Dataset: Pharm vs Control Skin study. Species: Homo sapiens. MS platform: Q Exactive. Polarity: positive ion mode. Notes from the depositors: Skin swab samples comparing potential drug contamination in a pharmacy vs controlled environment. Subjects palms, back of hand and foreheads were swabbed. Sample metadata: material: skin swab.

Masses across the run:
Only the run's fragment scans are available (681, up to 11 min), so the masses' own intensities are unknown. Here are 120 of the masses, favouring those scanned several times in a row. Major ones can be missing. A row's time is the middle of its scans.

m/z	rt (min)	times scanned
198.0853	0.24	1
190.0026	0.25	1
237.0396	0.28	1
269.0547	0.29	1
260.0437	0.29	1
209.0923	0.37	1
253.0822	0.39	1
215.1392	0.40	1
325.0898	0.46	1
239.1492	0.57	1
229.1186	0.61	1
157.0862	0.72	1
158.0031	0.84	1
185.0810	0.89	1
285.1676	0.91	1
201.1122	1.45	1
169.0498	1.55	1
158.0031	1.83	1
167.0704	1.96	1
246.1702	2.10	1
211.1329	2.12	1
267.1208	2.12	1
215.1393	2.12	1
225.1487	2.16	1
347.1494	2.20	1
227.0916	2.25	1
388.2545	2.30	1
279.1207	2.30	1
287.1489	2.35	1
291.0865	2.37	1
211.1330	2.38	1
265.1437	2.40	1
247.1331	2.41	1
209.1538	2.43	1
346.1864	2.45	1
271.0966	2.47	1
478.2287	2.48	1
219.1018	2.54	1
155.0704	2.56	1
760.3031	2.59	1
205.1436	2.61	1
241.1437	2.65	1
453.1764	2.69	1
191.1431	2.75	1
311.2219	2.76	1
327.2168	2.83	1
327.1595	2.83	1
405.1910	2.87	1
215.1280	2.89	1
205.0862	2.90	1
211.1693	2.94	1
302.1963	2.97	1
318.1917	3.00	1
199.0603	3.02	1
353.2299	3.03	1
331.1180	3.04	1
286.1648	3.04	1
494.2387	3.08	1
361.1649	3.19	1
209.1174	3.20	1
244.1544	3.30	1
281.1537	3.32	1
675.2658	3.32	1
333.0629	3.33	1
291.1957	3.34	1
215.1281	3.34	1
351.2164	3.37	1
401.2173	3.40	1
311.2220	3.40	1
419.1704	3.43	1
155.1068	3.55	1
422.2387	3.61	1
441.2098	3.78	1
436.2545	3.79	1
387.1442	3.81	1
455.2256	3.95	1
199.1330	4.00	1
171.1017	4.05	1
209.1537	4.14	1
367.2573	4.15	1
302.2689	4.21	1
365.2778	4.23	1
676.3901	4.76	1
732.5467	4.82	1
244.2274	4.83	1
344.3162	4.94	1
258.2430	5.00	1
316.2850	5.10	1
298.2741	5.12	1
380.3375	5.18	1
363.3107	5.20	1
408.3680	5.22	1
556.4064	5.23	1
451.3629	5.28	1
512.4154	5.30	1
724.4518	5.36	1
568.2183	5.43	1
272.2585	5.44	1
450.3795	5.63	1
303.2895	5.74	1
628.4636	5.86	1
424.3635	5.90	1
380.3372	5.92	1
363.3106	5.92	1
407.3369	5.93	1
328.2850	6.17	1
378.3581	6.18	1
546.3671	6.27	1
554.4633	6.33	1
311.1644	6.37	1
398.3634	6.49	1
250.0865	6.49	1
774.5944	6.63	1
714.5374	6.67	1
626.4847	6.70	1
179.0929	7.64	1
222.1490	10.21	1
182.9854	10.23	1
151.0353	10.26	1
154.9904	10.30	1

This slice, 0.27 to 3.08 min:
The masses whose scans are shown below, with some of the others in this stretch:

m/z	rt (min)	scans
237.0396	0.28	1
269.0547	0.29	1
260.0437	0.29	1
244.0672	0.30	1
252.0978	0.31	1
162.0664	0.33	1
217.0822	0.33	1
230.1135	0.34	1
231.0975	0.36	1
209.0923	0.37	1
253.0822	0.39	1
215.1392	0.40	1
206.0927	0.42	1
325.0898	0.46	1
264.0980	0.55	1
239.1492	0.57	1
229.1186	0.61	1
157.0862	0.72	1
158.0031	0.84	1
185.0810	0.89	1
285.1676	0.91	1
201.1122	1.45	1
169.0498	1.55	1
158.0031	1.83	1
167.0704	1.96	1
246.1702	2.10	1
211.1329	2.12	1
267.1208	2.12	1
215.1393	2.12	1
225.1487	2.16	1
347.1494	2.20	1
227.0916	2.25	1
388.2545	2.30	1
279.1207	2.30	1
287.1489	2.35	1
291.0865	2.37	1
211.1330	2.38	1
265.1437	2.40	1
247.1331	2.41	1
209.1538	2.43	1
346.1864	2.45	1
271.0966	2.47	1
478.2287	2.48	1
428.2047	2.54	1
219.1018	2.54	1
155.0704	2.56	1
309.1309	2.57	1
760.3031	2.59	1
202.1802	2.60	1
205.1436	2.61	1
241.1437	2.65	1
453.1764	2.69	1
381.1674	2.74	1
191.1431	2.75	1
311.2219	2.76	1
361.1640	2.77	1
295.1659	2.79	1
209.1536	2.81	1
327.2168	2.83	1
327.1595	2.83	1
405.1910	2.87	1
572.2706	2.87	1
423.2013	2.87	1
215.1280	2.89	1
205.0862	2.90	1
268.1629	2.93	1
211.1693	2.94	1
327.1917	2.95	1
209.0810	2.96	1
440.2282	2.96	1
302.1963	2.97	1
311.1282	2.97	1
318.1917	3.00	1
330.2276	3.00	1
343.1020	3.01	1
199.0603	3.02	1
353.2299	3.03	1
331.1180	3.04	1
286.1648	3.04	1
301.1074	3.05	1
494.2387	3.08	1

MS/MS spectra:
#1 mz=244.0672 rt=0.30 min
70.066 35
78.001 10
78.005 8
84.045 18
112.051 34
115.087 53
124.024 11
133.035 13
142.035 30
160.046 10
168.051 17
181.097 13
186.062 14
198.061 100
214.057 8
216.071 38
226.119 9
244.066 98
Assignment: Precursor loses CH2O2 to 198.061. Fragments with one fitting formula: 112.051 C4H6N3O+. Formula: undetermined. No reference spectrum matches.

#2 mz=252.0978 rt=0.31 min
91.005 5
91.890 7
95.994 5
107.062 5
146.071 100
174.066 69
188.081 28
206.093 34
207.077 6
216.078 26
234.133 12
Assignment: Likely formula C11H13N3O4 ([M+H]+, ion C11H14N3O4+).
Fragment ions:
216.078 = C11H10N3O2+ loss of 2 H2O
207.077 = C10H11N2O3+ loss of CH3NO
206.093 = C10H12N3O2+ loss of CH2O2
188.081 = C10H10N3O+ loss of CH2O2 + H2O
174.066 = C9H8N3O+ loss of C2H6O3
146.071 = C8H8N3+

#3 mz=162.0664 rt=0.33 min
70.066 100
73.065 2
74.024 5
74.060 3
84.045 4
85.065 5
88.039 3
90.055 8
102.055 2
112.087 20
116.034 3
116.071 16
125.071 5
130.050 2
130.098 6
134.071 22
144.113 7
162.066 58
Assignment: Likely formula C8H7N3O ([M+H]+, ion C8H8N3O+).

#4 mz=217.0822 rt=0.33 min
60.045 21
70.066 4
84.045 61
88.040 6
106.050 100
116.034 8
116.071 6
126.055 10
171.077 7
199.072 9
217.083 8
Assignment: The ion is C8H13N2O5+. Likely class: Carboxylic acids and derivatives.
Fragment ions:
217.083 = C8H13N2O5+ precursor
199.072 = C8H11N2O4+ loss of H2O
171.077 = C7H11N2O3+ loss of CH2O2
126.055 = C6H8NO2+ loss of C2H5NO3
116.071 = C5H10NO2+
116.034 = C4H6NO3+
106.050 = C3H8NO3+
88.040 = C3H6NO2+
84.045 = C4H6NO+
60.045 = C2H6NO+

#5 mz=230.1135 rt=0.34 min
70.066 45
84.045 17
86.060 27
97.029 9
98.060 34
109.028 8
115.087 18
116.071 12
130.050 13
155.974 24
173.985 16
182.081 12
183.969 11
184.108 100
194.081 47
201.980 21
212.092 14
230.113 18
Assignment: The ion is C9H16N3O4+.
Fragment ions:
230.113 = C9H16N3O4+ precursor
184.108 = C8H14N3O2+ loss of CH2O2
130.050 = C5H8NO3+
116.071 = C5H10NO2+
115.087 = C5H11N2O+
109.028 = C6H5O2+
98.060 = C5H8NO+
97.029 = C5H5O2+
86.060 = C4H8NO+
84.045 = C4H6NO+
70.066 = C4H8N+

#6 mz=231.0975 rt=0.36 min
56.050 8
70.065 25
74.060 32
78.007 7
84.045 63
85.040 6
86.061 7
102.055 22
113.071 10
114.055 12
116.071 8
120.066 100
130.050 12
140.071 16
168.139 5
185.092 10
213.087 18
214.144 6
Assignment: The ion is C9H15N2O5+. Likely class: Carboxylic acids and derivatives.
Possible structures (probability):
CC(O)C(NC(=O)C1CCC(=O)N1)C(=O)O as [M+H]+ (0.25)
Glu-Thr, CC(O)C(NC(=O)C(N)CCC(=O)O)C(=O)O as [M+H-H2O]+ (0.20)
gamma-glutamylthreonine, CC(O)C(NC(=O)CCC(N)C(=O)O)C(=O)O as [M+H-H2O]+ (0.04)
none of these (0.51)
Fragment ions:
213.087 = C9H13N2O4+ loss of H2O
185.092 = C8H13N2O3+ loss of CH2O2
140.071 = C7H10NO2+ loss of C2H5NO3
130.050 = C5H8NO3+
120.066 = C4H10NO3+
116.071 = C5H10NO2+
114.055 = C5H8NO2+
113.071 = C5H9N2O+
102.055 = C4H8NO2+
86.061 = C4H8NO+
85.040 = C3H5N2O+
84.045 = C4H6NO+
74.060 = C3H8NO+
70.065 = C4H8N+
56.050 = C3H6N+

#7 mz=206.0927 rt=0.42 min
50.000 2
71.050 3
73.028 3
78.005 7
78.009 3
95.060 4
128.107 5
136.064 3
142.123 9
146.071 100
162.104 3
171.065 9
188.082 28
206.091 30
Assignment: Likely formula C10H11N3O2 ([M+H]+, ion C10H12N3O2+).
Fragment ions:
206.091 = C10H12N3O2+ precursor
188.082 = C10H10N3O+ loss of H2O
146.071 = C8H8N3+ loss of C2H4O2
95.060 = C5H7N2+

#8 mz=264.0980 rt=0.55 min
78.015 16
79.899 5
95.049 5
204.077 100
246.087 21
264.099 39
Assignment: Likely formula C12H13N3O4 ([M+H]+, ion C12H14N3O4+). Likely class: Carboxylic acids and derivatives.
Possible structures for C12H13N3O4 [M+H]+ (probability):
Olaquindox, Cc1c(C(=O)NCCO)[n+](=O)c2ccccc2n1[O-] (0.28)
none of these (0.72)
Fragment ions:
264.099 = C12H14N3O4+ precursor
246.087 = C12H12N3O3+ loss of H2O
204.077 = C10H10N3O2+ loss of C2H4O2
95.049 = C6H7O+

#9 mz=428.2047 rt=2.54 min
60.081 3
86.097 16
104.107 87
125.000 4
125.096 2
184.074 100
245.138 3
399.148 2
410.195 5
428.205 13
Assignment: Likely the lipid LPC 9:1;O2 (C17H34NO9P, [M+H]+).
Fragment ions:
428.205 = C17H35NO9P+ precursor
410.195 = C17H33NO8P+ loss of H2O
184.074 = C5H15NO4P+
125.000 = C2H6O4P+
104.107 = C5H14NO+
86.097 = C5H12N+

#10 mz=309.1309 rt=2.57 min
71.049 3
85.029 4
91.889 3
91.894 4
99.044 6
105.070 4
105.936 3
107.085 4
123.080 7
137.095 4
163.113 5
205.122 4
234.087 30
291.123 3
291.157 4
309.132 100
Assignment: Likely formula C14H22O6 ([M+Na]+, ion C14H22NaO6+). Likely class: Benzene and substituted derivatives. A better scan would help confirm this.
Possible structures for C14H22O6 [M+Na]+ (probability):
COc1cc(CCCO)cc(OC)c1OC(CO)CO (0.46)
none of these (0.54)
Fragment ions:
309.132 = C14H22NaO6+ precursor
234.087 = C11H15NaO4+•
205.122 = C13H17O2+
163.113 = C11H15O+
123.080 = C8H11O+
107.085 = C8H11+
105.070 = C8H9+
99.044 = C5H7O2+
85.029 = C4H5O2+
71.049 = C4H7O+

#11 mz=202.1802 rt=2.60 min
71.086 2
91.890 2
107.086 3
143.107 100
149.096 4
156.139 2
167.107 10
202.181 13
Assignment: [M]+ of C11H24NO2, probably Hexanoylcholine, CCCCCC(=O)OCC[N+](C)(C)C. Likely class: Organonitrogen compounds.
Possible structures for C11H24NO2 [M]+ (probability):
Hexanoylcholine, CCCCCC(=O)OCC[N+](C)(C)C (0.72)
none of these (0.28)
Fragment ions:
202.181 = C11H24NO2+ precursor
143.107 = C8H15O2+ from *CCOC(=O)CCCCC

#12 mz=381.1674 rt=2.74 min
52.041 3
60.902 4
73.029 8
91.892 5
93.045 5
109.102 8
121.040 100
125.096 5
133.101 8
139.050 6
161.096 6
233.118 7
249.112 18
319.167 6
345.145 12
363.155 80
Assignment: Best ion formula, uncertain: C18H25N2O7+.
Fragment ions:
363.155 = C18H23N2O6+ loss of H2O
345.145 = C18H21N2O5+ loss of 2 H2O
249.112 = C14H17O4+
233.118 = C14H17O3+
161.096 = C11H13O+
139.050 = C6H7N2O2+
133.101 = C10H13+
125.096 = C8H13O+
121.040 = C6H5N2O+
109.102 = C8H13+
93.045 = C5H5N2+
73.029 = C3H5O2+

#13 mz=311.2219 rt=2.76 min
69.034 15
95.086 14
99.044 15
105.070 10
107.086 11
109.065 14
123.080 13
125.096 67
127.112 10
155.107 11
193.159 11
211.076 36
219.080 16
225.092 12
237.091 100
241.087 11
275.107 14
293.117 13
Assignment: The ion is C18H31O4+.

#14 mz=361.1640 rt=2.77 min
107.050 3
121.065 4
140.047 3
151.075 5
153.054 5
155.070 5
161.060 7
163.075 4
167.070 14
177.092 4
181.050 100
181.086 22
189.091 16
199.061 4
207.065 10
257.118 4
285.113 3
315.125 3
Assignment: Likely formula C20H24O6 ([M+H]+, ion C20H25O6+).
Fragment ions:
257.118 = C16H17O3+
207.065 = C11H11O4+
199.061 = C9H11O5+
189.091 = C12H13O2+
181.086 = C10H13O3+
181.050 = C9H9O4+
167.070 = C9H11O3+
161.060 = C10H9O2+
155.070 = C8H11O3+
153.054 = C8H9O3+
151.075 = C9H11O2+

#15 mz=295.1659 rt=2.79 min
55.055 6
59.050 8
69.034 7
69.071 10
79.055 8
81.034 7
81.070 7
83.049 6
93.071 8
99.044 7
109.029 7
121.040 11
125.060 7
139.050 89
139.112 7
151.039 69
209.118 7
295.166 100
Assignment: Best ion formula, uncertain: C15H23N2O4+. A better scan would help confirm this.
Fragment ions:
295.166 = C15H23N2O4+ precursor
209.118 = C12H17O3+ loss of C3H6N2O
151.039 = C8H7O3+
139.112 = C9H15O+
139.050 = C6H7N2O2+
125.060 = C7H9O2+
121.040 = C6H5N2O+
109.029 = C6H5O2+
99.044 = C5H7O2+
93.071 = C7H9+
83.049 = C5H7O+
81.070 = C6H9+
81.034 = C5H5O+
79.055 = C6H7+
69.071 = C5H9+
69.034 = C4H5O+
59.050 = C3H7O+
55.055 = C4H7+

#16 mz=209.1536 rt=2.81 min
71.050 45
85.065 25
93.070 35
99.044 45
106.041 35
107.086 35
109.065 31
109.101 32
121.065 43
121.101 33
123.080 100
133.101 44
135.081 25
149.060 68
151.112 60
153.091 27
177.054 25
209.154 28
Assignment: Likely formula C13H20O2 ([M+H]+, ion C13H21O2+).
Possible structures for C13H20O2 [M+H]+ (probability):
CC(=O)C=CC12OC1(C)CCCC2(C)C (0.22)
3,5,5-trimethyl-4-(3-oxobutyl)cyclohex-2-en-1-one, CC(=O)CCC1C(C)=CC(=O)CC1(C)C (0.09)
none of these (0.69)
Fragment ions:
209.154 = C13H21O2+ precursor
153.091 = C9H13O2+ loss of C4H8
151.112 = C10H15O+ loss of C3H6O
135.081 = C9H11O+ loss of C4H10O
133.101 = C10H13+ loss of C3H8O2
123.080 = C8H11O+ loss of C5H10O
121.101 = C9H13+ loss of C4H8O2
121.065 = C8H9O+ loss of C5H12O
109.101 = C8H13+
109.065 = C7H9O+
107.086 = C8H11+
106.041 = C7H6O+•
99.044 = C5H7O2+
93.070 = C7H9+
85.065 = C5H9O+
71.050 = C4H7O+

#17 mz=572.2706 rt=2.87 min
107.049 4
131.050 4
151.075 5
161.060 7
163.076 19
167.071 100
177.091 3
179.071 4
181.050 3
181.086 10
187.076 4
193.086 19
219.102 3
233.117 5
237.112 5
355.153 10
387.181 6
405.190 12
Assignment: Tentatively Ssioriside, COc1cc(CC(CO)C(COC2OCC(O)C(O)C2O)Cc2cc(OC)c(O)c(OC)c2)cc(OC)c1O or a related isomer (C27H38O12, [M+NH4]+). Likely class: Lignan glycosides.
Fragment ions:
405.190 = C22H29O7+
237.112 = C13H17O4+
233.117 = C14H17O3+
193.086 = C11H13O3+
181.086 = C10H13O3+
167.071 = C9H11O3+
163.076 = C10H11O2+
161.060 = C10H9O2+
151.075 = C9H11O2+
131.050 = C9H7O+

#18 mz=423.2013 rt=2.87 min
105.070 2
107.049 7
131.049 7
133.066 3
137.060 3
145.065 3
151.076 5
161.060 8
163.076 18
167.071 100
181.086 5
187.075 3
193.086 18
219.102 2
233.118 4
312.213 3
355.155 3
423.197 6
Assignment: Tentatively 5,5'-Dimethoxysecoisolariciresinol, COc1cc(CC(CO)C(CO)Cc2cc(OC)c(O)c(OC)c2)cc(OC)c1O (C22H30O8, [M+H]+). Likely class: Dibenzylbutane lignans.
Possible structures for C22H30O8 [M+H]+ (probability):
5,5'-Dimethoxysecoisolariciresinol, COc1cc(CC(CO)C(CO)Cc2cc(OC)c(O)c(OC)c2)cc(OC)c1O (0.56)
COc1cc(CC(O)C(O)CC(O)CCc2cc(OC)c(O)c(OC)c2)ccc1O (0.04)
none of these (0.40)
Fragment ions:
233.118 = C14H17O3+
193.086 = C11H13O3+
181.086 = C10H13O3+
167.071 = C9H11O3+
163.076 = C10H11O2+
161.060 = C10H9O2+
151.076 = C9H11O2+
131.049 = C9H7O+
107.049 = C7H7O+

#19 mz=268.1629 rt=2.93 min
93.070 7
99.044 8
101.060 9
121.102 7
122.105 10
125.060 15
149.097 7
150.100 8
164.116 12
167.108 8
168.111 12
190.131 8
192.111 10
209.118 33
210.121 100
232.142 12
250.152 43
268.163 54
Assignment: The ion is C15H23O4+. The selected precursor is its M+1 isotope peak.

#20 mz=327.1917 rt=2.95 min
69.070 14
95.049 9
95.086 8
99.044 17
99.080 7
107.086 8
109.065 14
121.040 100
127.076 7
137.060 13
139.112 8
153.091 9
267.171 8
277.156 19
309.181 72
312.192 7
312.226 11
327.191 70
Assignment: Best ion formula, uncertain: C16H27N2O5+. This ion alone may not settle the call.
Fragment ions:
327.191 = C16H27N2O5+ precursor
309.181 = C16H25N2O4+ loss of H2O
277.156 = C15H21N2O3+
267.171 = C14H23N2O3+ loss of C2H4O2
153.091 = C9H13O2+
139.112 = C9H15O+
137.060 = C8H9O2+
127.076 = C7H11O2+
121.040 = C6H5N2O+
109.065 = C7H9O+
107.086 = C8H11+
99.080 = C6H11O+
99.044 = C5H7O2+
95.086 = C7H11+
95.049 = C6H7O+
69.070 = C5H9+

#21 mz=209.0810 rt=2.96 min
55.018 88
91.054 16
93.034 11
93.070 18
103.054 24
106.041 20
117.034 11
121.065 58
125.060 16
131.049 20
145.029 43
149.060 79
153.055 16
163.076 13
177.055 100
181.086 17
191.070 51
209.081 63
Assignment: [M+H]+ of C11H12O4, probably Sinapaldehyde, COc1cc(C=CC=O)cc(OC)c1O. Likely class: Phenols.
Possible structures for C11H12O4 [M+H]+ (probability):
Sinapaldehyde, COc1cc(C=CC=O)cc(OC)c1O (0.84)
none of these (0.16)
Fragment ions:
209.081 = C11H13O4+ precursor
191.070 = C11H11O3+ loss of H2O
181.086 = C10H13O3+ loss of CO
177.055 = C10H9O3+ feruloyl acylium
163.076 = C10H11O2+ loss of CH2O2
153.055 = C8H9O3+ from *c1cc(OC)c(O)c(OC)c1
149.060 = C9H9O2+ loss of C2H4O2
145.029 = C9H5O2+
131.049 = C9H7O+ loss of C2H6O3
125.060 = C7H9O2+ loss of C4H4O2
121.065 = C8H9O+ loss of C3H4O3
117.034 = C8H5O+ loss of C3H8O3
106.041 = C7H6O+•
103.054 = C8H7+
93.070 = C7H9+
93.034 = C6H5O+
91.054 = C7H7+ benzyl/tropylium
55.018 = C3H3O+

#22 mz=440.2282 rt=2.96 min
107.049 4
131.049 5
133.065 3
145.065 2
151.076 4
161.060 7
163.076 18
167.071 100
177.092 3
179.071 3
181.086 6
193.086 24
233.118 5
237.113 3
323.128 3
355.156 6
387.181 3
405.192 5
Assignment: Tentatively 5,5'-Dimethoxysecoisolariciresinol, COc1cc(CC(CO)C(CO)Cc2cc(OC)c(O)c(OC)c2)cc(OC)c1O (C22H30O8, [M+NH4]+). Likely class: Dibenzylbutane lignans.
Possible structures for C22H30O8 [M+NH4]+ (probability):
5,5'-Dimethoxysecoisolariciresinol, COc1cc(CC(CO)C(CO)Cc2cc(OC)c(O)c(OC)c2)cc(OC)c1O (0.54)
none of these (0.46)
Fragment ions:
405.192 = C22H29O7+ loss of H2O + NH3
355.156 = C21H23O5+
233.118 = C14H17O3+
193.086 = C11H13O3+
181.086 = C10H13O3+
167.071 = C9H11O3+
163.076 = C10H11O2+
161.060 = C10H9O2+
151.076 = C9H11O2+
131.049 = C9H7O+

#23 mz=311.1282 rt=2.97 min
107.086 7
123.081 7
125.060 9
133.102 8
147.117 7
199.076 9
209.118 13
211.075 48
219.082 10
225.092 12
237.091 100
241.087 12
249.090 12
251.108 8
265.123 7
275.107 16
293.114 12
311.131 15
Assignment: Likely formula C19H18O4 ([M+H]+, ion C19H19O4+).
Possible structures for C19H18O4 [M+H]+ (probability):
O=C1CCc2ccc(O)c(c2)-c2cc(ccc2O)CCC2OC12 (0.09)
O=C1C=CC(O)Cc2ccc(O)c(c2)-c2cc(ccc2O)CC1 (0.07)
O=C1C=CCCc2ccc(O)c(c2)-c2cc(ccc2O)CC1O (0.05)
O=C1Cc2ccc(O)c(c2)-c2cc(ccc2O)CCCC2OC12 (0.05)
none of these (0.74)
Fragment ions:
311.131 = C19H19O4+ precursor
275.107 = C19H15O2+ loss of 2 H2O
265.123 = C18H17O2+ loss of CH2O2
241.087 = C15H13O3+ loss of C4H6O
237.091 = C16H13O2+ loss of C3H6O2
225.092 = C15H13O2+ loss of C4H6O2
211.075 = C14H11O2+
199.076 = C13H11O2+
147.117 = C11H15+
133.102 = C10H13+
125.060 = C7H9O2+
123.081 = C8H11O+
107.086 = C8H11+

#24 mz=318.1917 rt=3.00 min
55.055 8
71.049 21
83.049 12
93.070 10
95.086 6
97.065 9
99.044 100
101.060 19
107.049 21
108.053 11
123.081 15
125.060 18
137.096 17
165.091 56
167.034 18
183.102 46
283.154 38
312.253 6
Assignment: Likely formula C15H24O6 ([M+NH4]+, ion C15H28NO6+).
Fragment ions:
283.154 = C15H23O5+ loss of H2O + NH3
183.102 = C10H15O3+
167.034 = C8H7O4+
165.091 = C10H13O2+
137.096 = C9H13O+
125.060 = C7H9O2+
123.081 = C8H11O+
107.049 = C7H7O+
101.060 = C5H9O2+
99.044 = C5H7O2+
97.065 = C6H9O+
95.086 = C7H11+
93.070 = C7H9+
83.049 = C5H7O+
71.049 = C4H7O+
55.055 = C4H7+

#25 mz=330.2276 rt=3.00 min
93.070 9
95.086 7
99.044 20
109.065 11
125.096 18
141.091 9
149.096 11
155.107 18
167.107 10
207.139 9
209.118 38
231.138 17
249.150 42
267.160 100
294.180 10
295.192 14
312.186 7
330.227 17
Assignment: Likely formula C17H28O5 ([M+NH4]+, ion C17H32NO5+). A better scan would help confirm this.
Fragment ions:
330.227 = C17H32NO5+ precursor
295.192 = C17H27O4+ loss of H2O + NH3
267.160 = C15H23O4+
249.150 = C15H21O3+
231.138 = C15H19O2+
167.107 = C10H15O2+
155.107 = C9H15O2+
149.096 = C10H13O+
141.091 = C8H13O2+
125.096 = C8H13O+
109.065 = C7H9O+
99.044 = C5H7O2+
95.086 = C7H11+
93.070 = C7H9+

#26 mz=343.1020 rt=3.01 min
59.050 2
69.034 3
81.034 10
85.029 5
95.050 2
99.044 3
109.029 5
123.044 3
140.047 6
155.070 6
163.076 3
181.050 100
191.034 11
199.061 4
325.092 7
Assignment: Tentatively COc1cc(C(=O)OCC2OC(O)C(O)C(O)C2O)cc(OC)c1O or a related isomer (C15H20O10, [M+H-H2O]+). Likely class: Tannins.
Fragment ions:
325.092 = C15H17O8+ loss of H2O
191.034 = C10H7O4+
181.050 = C9H9O4+
155.070 = C8H11O3+
109.029 = C6H5O2+
85.029 = C4H5O2+
81.034 = C5H5O+

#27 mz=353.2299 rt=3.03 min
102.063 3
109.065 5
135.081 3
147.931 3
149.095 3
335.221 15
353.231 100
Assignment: Likely formula C18H34O5 ([M+Na]+, ion C18H34NaO5+). A better scan would help confirm this.
Fragment ions:
353.231 = C18H34NaO5+ precursor
335.221 = C18H32NaO4+ loss of H2O
135.081 = C9H11O+
109.065 = C7H9O+

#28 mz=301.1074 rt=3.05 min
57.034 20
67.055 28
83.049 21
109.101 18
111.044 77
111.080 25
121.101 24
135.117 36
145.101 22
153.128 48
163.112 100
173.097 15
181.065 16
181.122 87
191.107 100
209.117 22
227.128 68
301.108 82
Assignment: Best ion formula, uncertain: C17H17O5+.

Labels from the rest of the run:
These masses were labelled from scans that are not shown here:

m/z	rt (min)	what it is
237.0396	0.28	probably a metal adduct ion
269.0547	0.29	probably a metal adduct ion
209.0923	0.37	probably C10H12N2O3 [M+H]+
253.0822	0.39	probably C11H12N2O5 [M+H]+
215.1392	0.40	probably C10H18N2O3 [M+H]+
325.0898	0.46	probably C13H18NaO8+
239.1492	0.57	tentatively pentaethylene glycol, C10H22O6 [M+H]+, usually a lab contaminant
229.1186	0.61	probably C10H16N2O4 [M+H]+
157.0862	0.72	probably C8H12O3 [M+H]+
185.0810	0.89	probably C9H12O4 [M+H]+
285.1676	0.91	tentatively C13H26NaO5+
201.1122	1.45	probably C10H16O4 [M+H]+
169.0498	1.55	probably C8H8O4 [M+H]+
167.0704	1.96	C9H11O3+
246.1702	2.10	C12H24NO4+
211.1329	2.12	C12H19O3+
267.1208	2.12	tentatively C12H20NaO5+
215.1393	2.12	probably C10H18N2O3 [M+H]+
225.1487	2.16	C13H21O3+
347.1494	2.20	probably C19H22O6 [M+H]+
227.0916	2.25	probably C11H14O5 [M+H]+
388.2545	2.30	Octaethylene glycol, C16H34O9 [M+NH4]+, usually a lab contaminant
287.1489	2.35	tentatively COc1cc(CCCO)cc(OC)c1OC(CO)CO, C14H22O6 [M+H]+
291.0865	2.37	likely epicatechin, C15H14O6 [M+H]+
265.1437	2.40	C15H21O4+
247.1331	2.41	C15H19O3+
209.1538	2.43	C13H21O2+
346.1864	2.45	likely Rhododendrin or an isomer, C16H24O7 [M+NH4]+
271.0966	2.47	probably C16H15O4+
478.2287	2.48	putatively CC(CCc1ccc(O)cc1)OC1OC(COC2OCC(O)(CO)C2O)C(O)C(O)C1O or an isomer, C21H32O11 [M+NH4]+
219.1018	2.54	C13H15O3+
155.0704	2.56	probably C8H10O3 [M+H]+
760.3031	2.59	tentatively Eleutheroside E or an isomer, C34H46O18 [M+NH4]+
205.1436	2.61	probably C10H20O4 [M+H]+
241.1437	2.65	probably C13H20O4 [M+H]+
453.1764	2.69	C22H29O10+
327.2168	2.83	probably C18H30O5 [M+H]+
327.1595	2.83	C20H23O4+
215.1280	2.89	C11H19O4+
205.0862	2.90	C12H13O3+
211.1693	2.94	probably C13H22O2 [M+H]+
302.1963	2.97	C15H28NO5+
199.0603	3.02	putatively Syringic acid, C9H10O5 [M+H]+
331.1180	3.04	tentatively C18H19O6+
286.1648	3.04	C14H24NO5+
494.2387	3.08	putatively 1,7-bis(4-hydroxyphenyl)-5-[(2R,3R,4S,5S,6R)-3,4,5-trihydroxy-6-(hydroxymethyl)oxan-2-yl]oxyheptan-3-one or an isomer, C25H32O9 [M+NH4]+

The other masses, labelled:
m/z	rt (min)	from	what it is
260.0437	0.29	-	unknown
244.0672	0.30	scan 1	unknown
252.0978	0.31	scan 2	probably C11H13N3O4 [M+H]+
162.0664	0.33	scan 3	probably C8H7N3O [M+H]+
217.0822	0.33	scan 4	C8H13N2O5+
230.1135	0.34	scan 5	C9H16N3O4+
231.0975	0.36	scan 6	C9H15N2O5+
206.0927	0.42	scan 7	probably C10H11N3O2 [M+H]+
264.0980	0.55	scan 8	probably C12H13N3O4 [M+H]+
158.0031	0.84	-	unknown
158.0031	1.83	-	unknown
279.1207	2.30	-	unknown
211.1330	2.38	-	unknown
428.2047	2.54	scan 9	likely LPC 9:1;O2, C17H34NO9P [M+H]+
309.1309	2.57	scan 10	probably C14H22O6 [M+Na]+
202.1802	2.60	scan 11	likely Hexanoylcholine, C11H24NO2 [M]+
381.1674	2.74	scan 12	tentatively C18H25N2O7+
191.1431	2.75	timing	probably [M+H-H2O]+ of the molecule that gives 209.1536 (C13H20O2)
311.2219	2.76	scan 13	probably C18H31O4+
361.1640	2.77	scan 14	probably C20H24O6 [M+H]+
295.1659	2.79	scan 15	tentatively C15H23N2O4+
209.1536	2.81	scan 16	probably C13H20O2 [M+H]+
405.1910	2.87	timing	probably [M+H-H2O]+ of the molecule that gives 423.2013 (tentatively 5,5'-Dimethoxysecoisolariciresinol)
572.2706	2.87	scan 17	tentatively Ssioriside or an isomer, C27H38O12 [M+NH4]+
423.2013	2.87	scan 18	tentatively 5,5'-Dimethoxysecoisolariciresinol, C22H30O8 [M+H]+
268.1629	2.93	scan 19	perhaps an isotope peak of C15H23O4+
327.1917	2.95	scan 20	tentatively C16H27N2O5+
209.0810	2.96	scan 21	likely Sinapaldehyde, C11H12O4 [M+H]+
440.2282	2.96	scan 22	tentatively 5,5'-Dimethoxysecoisolariciresinol, C22H30O8 [M+NH4]+
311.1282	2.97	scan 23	probably C19H18O4 [M+H]+
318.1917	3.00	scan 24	probably C15H24O6 [M+NH4]+
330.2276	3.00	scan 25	probably C17H28O5 [M+NH4]+
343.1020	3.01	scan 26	tentatively COc1cc(C(=O)OCC2OC(O)C(O)C(O)C2O)cc(OC)c1O or an isomer, C15H20O10 [M+H-H2O]+
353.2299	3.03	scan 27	probably C18H34O5 [M+Na]+
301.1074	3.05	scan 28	tentatively C17H17O5+

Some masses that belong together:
- At 2.81 min, 2 masses probably come from one molecule, C13H20O2: 209.1536 [M+H]+ and 191.1431 [M+H-H2O]+.
- At 2.87 min, 2 masses probably come from one molecule, tentatively 5,5'-Dimethoxysecoisolariciresinol (C22H30O8): 423.2013 [M+H]+ and 405.1910 [M+H-H2O]+.